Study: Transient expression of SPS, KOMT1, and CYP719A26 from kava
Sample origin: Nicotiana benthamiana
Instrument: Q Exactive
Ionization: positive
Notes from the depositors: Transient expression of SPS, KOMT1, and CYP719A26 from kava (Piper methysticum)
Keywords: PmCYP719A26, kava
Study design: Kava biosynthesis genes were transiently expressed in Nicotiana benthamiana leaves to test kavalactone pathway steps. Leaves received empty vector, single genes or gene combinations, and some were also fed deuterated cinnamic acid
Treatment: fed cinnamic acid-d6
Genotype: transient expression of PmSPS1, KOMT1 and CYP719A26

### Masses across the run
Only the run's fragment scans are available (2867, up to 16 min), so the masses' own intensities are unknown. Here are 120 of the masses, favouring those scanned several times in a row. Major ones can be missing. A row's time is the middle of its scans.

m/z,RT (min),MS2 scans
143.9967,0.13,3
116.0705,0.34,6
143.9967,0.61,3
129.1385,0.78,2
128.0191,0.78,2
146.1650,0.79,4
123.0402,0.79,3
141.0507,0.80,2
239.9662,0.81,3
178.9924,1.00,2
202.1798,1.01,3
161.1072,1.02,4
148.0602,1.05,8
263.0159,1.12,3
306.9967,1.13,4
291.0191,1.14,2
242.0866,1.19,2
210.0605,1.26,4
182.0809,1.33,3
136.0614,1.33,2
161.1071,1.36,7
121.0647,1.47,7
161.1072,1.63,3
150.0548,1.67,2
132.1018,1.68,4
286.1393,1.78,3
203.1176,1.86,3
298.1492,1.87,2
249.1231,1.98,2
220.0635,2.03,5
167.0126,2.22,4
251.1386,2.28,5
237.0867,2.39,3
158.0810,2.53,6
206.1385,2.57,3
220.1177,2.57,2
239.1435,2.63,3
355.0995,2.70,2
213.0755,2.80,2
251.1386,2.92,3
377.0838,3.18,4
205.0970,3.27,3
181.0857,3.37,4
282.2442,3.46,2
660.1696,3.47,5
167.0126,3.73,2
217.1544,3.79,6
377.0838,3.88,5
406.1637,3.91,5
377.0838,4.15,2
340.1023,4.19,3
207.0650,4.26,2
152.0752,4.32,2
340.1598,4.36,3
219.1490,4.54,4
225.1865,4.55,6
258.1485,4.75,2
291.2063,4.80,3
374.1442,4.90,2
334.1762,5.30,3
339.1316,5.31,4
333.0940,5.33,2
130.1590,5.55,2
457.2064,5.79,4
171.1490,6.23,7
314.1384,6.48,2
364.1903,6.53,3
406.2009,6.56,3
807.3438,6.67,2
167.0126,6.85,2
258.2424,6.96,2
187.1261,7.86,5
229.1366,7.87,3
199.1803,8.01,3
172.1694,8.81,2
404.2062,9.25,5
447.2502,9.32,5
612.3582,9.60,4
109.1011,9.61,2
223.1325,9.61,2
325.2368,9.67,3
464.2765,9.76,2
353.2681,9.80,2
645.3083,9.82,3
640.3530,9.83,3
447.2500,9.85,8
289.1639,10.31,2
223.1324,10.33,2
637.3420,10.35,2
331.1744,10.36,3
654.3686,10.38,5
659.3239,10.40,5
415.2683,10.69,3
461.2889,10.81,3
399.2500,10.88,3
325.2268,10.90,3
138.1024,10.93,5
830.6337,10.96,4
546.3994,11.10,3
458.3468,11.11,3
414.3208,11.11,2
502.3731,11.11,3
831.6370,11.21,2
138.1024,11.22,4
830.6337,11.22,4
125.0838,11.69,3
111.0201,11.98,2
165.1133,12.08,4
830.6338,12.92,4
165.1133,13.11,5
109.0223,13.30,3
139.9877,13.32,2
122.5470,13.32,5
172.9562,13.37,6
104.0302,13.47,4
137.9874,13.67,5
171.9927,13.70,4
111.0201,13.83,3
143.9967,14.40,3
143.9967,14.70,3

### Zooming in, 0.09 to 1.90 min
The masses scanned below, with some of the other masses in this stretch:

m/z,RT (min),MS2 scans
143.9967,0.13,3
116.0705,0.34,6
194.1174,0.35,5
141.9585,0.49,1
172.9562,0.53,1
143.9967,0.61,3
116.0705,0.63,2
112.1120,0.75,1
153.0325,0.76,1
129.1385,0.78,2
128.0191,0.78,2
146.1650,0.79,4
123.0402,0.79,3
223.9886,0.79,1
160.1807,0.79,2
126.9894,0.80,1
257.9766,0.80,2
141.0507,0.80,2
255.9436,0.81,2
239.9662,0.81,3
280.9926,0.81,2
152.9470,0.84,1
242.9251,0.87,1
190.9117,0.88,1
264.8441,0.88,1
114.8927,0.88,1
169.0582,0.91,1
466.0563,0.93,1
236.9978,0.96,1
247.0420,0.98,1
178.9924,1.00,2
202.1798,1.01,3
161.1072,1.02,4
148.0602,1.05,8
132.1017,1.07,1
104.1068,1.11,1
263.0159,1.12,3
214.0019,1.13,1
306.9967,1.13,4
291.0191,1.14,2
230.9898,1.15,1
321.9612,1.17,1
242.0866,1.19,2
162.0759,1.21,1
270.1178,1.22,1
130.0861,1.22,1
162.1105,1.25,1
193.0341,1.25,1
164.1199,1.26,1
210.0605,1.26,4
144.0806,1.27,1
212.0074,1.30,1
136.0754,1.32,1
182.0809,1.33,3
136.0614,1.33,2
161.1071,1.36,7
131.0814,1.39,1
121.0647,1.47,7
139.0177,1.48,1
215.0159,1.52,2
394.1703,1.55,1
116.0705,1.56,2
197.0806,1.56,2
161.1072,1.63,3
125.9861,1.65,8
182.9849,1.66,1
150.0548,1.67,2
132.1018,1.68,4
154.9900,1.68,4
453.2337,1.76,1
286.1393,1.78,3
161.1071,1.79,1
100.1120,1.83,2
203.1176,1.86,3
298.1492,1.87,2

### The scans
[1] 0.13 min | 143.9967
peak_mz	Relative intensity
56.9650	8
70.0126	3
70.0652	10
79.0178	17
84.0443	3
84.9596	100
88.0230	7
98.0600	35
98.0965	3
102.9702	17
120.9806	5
Probably not a sample metabolite as such: calcium adduct ion, CaC3H6NO3+. Estimated probability 0.58.

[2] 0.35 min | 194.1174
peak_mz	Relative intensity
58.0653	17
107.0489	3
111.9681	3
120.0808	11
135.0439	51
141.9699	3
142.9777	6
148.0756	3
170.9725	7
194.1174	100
Tentatively (4-carboxyphenyl)methyl-trimethylazanium, C[N+](C)(C)Cc1ccc(C(=O)O)cc1 or a related isomer (C11H16NO2, [M]+). Estimated probability 0.52.
Peak assignments: 194.1174: C11H16NO2+ (precursor) | 148.0756: C9H10NO+ | 135.0439: C8H7O2+ | 120.0808: C8H10N+ | 107.0489: C7H7O+ | 58.0653: C3H8N+
Structure candidates for C11H16NO2 [M]+, most likely first: (4-carboxyphenyl)methyl-trimethylazanium, C[N+](C)(C)Cc1ccc(C(=O)O)cc1: 34% | (3-carboxyphenyl)methyl-trimethylazanium, C[N+](C)(C)Cc1cccc(C(=O)O)c1: 6% | something else: 60%

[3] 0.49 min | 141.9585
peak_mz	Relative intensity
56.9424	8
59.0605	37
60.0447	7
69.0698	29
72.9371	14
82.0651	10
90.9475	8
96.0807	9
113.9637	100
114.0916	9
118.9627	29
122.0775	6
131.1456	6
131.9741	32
Losses from the precursor: CO to 113.9637.

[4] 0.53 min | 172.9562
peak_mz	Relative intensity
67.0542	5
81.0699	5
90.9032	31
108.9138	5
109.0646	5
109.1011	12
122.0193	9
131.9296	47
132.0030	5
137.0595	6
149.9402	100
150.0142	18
Reads as inorganic or metal-containing ion. Estimated probability 0.80.

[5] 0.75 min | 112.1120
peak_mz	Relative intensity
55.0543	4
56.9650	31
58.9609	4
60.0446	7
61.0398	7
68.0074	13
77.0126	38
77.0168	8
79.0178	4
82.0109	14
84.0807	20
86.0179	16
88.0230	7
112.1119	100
The ion is C7H14N+. May be an in-source fragment.

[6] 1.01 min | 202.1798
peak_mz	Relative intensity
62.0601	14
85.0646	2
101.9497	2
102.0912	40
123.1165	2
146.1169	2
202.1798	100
Likely 4-Hydroxy-1-(2-hydroxyethyl)-2,2,6,6-tetramethylpiperidine, CC1(C)CC(O)CC(C)(C)N1CCO (C11H23NO2, [M+H]+). Estimated probability 0.78. Likely class: Piperidines.
Peak assignments: 202.1798: C11H24NO2+ (precursor) | 123.1165: C9H15+ | 102.0912: C5H12NO+ | 85.0646: C5H9O+ | 62.0601: C2H8NO+
Structure candidates for C11H23NO2 [M+H]+, most likely first: 4-Hydroxy-1-(2-hydroxyethyl)-2,2,6,6-tetramethylpiperidine, CC1(C)CC(O)CC(C)(C)N1CCO: 78% | 1-(2-hydroxyethyl)-2,2,5,6-tetramethylpiperidin-4-ol, CC1C(O)CC(C)(C)N(CCO)C1C: 4% | 1-(2-hydroxyethyl)-2,2,5,5-tetramethylpiperidin-4-ol, CC1(C)CN(CCO)C(C)(C)CC1O: 4% | something else: 14%

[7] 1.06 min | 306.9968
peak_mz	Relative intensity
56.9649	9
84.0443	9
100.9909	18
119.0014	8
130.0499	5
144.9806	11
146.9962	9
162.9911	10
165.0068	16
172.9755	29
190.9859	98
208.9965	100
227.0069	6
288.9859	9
Probably not a sample metabolite as such: calcium adduct ion, CaC8H11O10+. Estimated probability 0.92.

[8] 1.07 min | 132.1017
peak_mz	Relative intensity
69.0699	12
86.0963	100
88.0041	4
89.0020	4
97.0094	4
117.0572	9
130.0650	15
Tentatively Isoleucine, CCC(C)C(N)C(=O)O or a related isomer (C6H13NO2, [M+H]+). Estimated probability 0.63. Likely class: Carboxylic acids and derivatives.
Peak assignments: 86.0963: C5H12N+ | 69.0699: C5H9+

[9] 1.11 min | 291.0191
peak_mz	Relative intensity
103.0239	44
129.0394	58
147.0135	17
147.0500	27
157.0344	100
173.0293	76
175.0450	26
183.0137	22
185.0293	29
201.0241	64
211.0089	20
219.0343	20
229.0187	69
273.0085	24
Losses from the precursor: H2O to 273.0085.

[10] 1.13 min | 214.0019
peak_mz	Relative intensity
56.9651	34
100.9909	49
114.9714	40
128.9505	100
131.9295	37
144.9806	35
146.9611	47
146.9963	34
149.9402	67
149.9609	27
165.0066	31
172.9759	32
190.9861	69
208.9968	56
Reads as inorganic or metal-containing ion. Estimated probability 0.80.

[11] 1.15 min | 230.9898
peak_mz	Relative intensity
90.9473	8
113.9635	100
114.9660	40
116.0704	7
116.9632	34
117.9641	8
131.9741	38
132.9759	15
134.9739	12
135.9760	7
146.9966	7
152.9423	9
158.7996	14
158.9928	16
The ion is C6H8KO7+. Another ion of the same compound would help confirm this. Much of the strong signal is not assigned to this ion.

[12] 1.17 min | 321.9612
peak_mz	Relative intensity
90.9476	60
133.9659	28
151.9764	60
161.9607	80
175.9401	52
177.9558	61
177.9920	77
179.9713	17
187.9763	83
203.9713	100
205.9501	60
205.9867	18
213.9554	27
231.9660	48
Reads as inorganic or metal-containing ion. Estimated probability 0.80.

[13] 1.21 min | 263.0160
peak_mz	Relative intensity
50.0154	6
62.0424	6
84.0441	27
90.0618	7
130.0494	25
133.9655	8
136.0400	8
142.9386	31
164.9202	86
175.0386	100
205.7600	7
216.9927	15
The ion is C7H12KO8+. Another ion of the same compound would help confirm this. Much of the strong signal is not assigned to this ion.

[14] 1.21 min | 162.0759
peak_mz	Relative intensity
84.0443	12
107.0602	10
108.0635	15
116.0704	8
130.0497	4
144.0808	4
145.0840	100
Likely formula C6H11NO4 ([M+H]+, ion C6H12NO4+). Much of the strong signal is not assigned to this ion.

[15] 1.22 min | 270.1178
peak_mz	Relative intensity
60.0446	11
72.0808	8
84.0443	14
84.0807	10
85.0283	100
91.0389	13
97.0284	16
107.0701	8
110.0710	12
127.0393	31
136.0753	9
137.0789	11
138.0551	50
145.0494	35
Fragments with one fitting formula: 138.0551 C7H8NO2+, 110.0710 C5H8N3+, 107.0701 C4H11O3+, 97.0284 C5H5O2+, 91.0389 C3H7O3+, 72.0808 C4H10N+, 60.0446 C2H6NO+.

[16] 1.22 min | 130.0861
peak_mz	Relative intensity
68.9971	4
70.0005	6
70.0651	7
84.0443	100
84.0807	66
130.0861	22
Tentatively Pipecolic acid, O=C(O)C1CCCCN1 (C6H11NO2, [M+H]+). Estimated probability 0.69. Likely class: Carboxylic acids and derivatives.
Peak assignments: 130.0861: C6H12NO2+ (precursor) | 84.0807: C5H10N+ | 84.0443: C4H6NO+ | 70.0651: C4H8N+ | 68.9971: C3HO2+
Structure candidates for C6H11NO2 [M+H]+, most likely first: Pipecolic acid, O=C(O)C1CCCCN1: 69% | something else: 31%

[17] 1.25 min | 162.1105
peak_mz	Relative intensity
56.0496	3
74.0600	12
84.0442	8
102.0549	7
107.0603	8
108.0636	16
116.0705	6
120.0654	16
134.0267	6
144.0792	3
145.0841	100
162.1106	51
The ion is C10H13N2+. The selected precursor is its M+1 isotope peak.

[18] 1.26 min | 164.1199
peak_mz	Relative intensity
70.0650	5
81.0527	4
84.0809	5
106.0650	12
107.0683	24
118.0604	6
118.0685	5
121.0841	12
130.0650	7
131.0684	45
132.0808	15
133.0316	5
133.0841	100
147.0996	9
Fragments with one fitting formula: 132.0808 C9H10N+, 106.0650 C7H8N+, 70.0650 C4H8N+.

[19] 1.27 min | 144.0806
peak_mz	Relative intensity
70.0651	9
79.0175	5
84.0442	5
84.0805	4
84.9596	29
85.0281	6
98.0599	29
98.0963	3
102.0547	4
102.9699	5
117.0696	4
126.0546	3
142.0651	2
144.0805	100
Best ion formula, uncertain: C10H10N+.

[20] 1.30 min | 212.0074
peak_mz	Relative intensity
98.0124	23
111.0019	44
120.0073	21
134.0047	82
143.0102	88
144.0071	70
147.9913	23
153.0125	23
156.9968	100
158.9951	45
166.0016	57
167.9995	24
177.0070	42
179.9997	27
Losses from the precursor: CH2O2 to 166.0016, CH2O2 + H2O to 147.9913.

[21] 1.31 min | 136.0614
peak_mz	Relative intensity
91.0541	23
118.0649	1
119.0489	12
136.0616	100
The ion is C5H6N5+.

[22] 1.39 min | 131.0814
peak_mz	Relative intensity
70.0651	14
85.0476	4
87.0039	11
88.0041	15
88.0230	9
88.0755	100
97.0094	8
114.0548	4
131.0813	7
Likely morpholine-4-carboxamide, NC(=O)N1CCOCC1 (C5H10N2O2, [M+H]+). Estimated probability 0.75. Likely class: Oxazinanes.
Peak assignments: 131.0813: C5H11N2O2+ (precursor) | 114.0548: C5H8NO2+ | 88.0755: C4H10NO+ | 70.0651: C4H8N+
Structure candidates for C5H10N2O2 [M+H]+, most likely first: morpholine-4-carboxamide, NC(=O)N1CCOCC1: 75% | 4-(hydroxymethyl)-5-methylimidazolidin-2-one, CC1NC(=O)NC1CO: 3% | something else: 22%

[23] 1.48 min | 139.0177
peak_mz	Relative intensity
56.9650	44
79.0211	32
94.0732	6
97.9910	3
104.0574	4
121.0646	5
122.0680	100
Probably not a sample metabolite as such: calcium adduct ion, CaC4H7N2O+. Estimated probability 0.54.

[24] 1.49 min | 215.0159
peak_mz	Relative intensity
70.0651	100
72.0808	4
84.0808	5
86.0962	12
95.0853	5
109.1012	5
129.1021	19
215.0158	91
No confident match or formula.

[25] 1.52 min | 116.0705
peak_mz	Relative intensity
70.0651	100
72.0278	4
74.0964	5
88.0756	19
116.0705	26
Tentatively Proline, O=C(O)C1CCCN1 (C5H9NO2, [M+H]+). Estimated probability 0.60. Likely class: Carboxylic acids and derivatives.
Peak assignments: 116.0705: C5H10NO2+ (precursor) | 88.0756: C4H10NO+ | 70.0651: C4H8N+
Structure candidates for C5H9NO2 [M+H]+, most likely first: Proline, O=C(O)C1CCCN1: 60% | something else: 40%

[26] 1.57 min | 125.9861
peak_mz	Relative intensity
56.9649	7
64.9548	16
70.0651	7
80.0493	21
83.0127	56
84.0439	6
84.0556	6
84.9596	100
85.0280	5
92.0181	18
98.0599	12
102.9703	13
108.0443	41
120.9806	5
No confident match or formula.

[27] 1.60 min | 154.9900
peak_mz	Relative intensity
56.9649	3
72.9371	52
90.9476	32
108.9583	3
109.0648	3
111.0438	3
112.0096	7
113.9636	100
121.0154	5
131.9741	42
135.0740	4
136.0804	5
Reads as inorganic or metal-containing ion. Estimated probability 0.80.

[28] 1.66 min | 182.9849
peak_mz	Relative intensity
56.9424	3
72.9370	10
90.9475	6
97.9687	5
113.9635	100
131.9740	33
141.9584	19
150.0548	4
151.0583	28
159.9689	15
Reads as inorganic or metal-containing ion. Estimated probability 0.80.

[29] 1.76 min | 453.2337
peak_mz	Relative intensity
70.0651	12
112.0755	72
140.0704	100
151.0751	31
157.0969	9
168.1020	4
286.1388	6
Fragments with one fitting formula: 157.0969 C7H13N2O2+, 151.0751 C9H11O2+, 140.0704 C7H10NO2+, 112.0755 C6H10NO+, 70.0651 C4H8N+. Tentative formulas, best first: C21H33N4O7+ 0.49.

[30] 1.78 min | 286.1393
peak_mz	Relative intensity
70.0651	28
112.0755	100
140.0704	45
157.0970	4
Likely formula C12H19N3O5 ([M+H]+, ion C12H20N3O5+). Estimated probability 1.00. Likely class: Carboxylic acids and derivatives.
Peak assignments: 140.0704: C7H10NO2+ | 112.0755: C6H10NO+ | 70.0651: C4H8N+
Structure candidates for C12H19N3O5 [M+H]+, most likely first: CC(=O)N1CCCC1C(=O)NC(CCC(N)=O)C(=O)O (in silico): 15% | something else: 85%

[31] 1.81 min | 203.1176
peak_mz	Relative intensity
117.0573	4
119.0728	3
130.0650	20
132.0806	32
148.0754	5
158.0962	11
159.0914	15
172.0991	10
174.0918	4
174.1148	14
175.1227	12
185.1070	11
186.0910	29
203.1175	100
Likely formula C12H14N2O ([M+H]+, ion C12H15N2O+). Estimated probability 0.73.
Peak assignments: 203.1175: C12H15N2O+ (precursor) | 186.0910: C12H12NO+ | 185.1070: C12H13N2+ | 175.1227: C11H15N2+ | 174.1148: C11H14N2+• | 174.0918: C11H12NO+ | 172.0991: C11H12N2+• | 159.0914: C10H11N2+ | 158.0962: C11H12N+ | 148.0754: C9H10NO+ | 132.0806: C9H10N+ | 130.0650: C9H8N+ | 117.0573: C8H7N+•

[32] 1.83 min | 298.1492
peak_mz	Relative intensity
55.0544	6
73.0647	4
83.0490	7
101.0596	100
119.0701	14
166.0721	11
Likely formula C11H20O8 ([M+NH4]+, ion C11H24NO8+). Estimated probability 0.98.
Peak assignments: 119.0701: C5H11O3+ | 101.0596: C5H9O2+ | 83.0490: C5H7O+ | 73.0647: C4H9O+ | 55.0544: C4H7+

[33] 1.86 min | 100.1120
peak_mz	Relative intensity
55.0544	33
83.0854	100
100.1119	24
The ion is C6H14N+. Estimated probability 1.00. Likely class: Organonitrogen compounds.
Peak assignments: 100.1119: C6H14N+ (precursor) | 83.0854: C6H11+ | 55.0544: C4H7+

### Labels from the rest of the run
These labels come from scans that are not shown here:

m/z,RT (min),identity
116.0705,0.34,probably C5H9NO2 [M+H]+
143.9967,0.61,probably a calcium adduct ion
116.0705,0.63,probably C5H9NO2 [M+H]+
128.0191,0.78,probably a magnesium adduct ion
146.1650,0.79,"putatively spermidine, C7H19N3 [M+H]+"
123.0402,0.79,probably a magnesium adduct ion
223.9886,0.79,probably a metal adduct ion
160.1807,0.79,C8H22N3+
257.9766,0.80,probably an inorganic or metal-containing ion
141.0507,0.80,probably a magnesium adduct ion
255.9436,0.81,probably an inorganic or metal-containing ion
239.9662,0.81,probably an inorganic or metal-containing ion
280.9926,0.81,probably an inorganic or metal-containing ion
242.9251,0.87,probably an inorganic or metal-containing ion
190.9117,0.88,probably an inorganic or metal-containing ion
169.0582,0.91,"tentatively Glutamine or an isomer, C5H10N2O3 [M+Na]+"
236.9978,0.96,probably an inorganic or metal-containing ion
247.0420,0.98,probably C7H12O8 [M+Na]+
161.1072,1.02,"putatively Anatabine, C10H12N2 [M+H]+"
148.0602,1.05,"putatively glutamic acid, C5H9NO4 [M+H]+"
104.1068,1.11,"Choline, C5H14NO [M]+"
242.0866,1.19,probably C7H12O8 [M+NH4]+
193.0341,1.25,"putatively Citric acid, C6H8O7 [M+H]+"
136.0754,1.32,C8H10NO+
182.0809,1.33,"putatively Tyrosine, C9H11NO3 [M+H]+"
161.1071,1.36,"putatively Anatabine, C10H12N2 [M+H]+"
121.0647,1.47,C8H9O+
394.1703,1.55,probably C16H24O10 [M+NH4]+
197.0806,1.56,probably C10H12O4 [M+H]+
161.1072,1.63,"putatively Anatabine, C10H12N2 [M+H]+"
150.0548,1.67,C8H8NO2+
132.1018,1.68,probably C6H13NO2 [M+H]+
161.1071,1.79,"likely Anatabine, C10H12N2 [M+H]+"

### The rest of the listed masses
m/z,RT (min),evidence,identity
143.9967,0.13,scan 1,probably a calcium adduct ion
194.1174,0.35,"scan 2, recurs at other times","tentatively (4-carboxyphenyl)methyl-trimethylazanium or an isomer, C11H16NO2 [M]+, usually a lab contaminant (perhaps background, or a peak's tail)"
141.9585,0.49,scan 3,no label
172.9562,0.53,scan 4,probably an inorganic or metal-containing ion
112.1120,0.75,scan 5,probably C7H14N+
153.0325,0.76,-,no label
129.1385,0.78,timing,probably [M+H-NH3]+ of the molecule that gives 146.1650 (putatively spermidine)
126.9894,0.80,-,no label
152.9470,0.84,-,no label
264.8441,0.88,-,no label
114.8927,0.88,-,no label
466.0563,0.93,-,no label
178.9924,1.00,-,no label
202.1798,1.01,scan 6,"likely 4-Hydroxy-1-(2-hydroxyethyl)-2,2,6,6-tetramethylpiperidine, C11H23NO2 [M+H]+, usually a lab contaminant"
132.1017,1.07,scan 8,"tentatively Isoleucine or an isomer, C6H13NO2 [M+H]+"
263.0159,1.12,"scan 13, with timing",probably [M+K]+ of the molecule that gives 242.0866 (C7H12O8)
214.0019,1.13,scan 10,probably an inorganic or metal-containing ion
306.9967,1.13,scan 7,probably a calcium adduct ion
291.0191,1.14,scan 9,no label
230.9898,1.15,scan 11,probably C6H8KO7+ (the spectrum may be mixed)
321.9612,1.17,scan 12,probably an inorganic or metal-containing ion
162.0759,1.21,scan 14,probably C6H11NO4 [M+H]+ (the spectrum may be mixed)
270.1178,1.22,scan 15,no label
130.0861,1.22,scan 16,"tentatively Pipecolic acid, C6H11NO2 [M+H]+"
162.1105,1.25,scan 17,perhaps an isotope peak of C10H13N2+
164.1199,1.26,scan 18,no label
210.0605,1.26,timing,probably [M+NH4]+ of the molecule that gives 193.0341 (putatively Citric acid)
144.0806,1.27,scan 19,tentatively C10H10N+
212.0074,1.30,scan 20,no label
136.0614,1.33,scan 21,probably C5H6N5+
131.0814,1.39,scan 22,"likely morpholine-4-carboxamide, C5H10N2O2 [M+H]+"
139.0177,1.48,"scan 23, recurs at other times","probably a calcium adduct ion (perhaps background, or a peak's tail)"
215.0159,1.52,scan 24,no label
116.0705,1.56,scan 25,"tentatively Proline, C5H9NO2 [M+H]+"
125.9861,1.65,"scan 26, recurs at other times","no label (perhaps background, or a peak's tail)"
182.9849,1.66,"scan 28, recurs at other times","probably an inorganic or metal-containing ion (perhaps background, or a peak's tail)"
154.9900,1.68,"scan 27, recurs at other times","probably an inorganic or metal-containing ion (perhaps background, or a peak's tail)"
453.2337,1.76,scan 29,no label
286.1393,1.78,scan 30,probably C12H19N3O5 [M+H]+
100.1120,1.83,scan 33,C6H14N+
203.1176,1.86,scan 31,probably C12H14N2O [M+H]+
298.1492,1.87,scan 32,probably C11H20O8 [M+NH4]+

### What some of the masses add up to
- At 0.79 min, 2 masses probably come from one molecule, putatively spermidine (C7H19N3): 146.1650 [M+H]+ and 129.1385 [M+H-NH3]+.
- At 1.19 min, 2 masses probably come from one molecule, C7H12O8: 242.0866 [M+NH4]+ and 263.0159 [M+K]+.
- At 1.25 min, 2 masses probably come from one molecule, putatively Citric acid (C6H8O7): 193.0341 [M+H]+ and 210.0605 [M+NH4]+.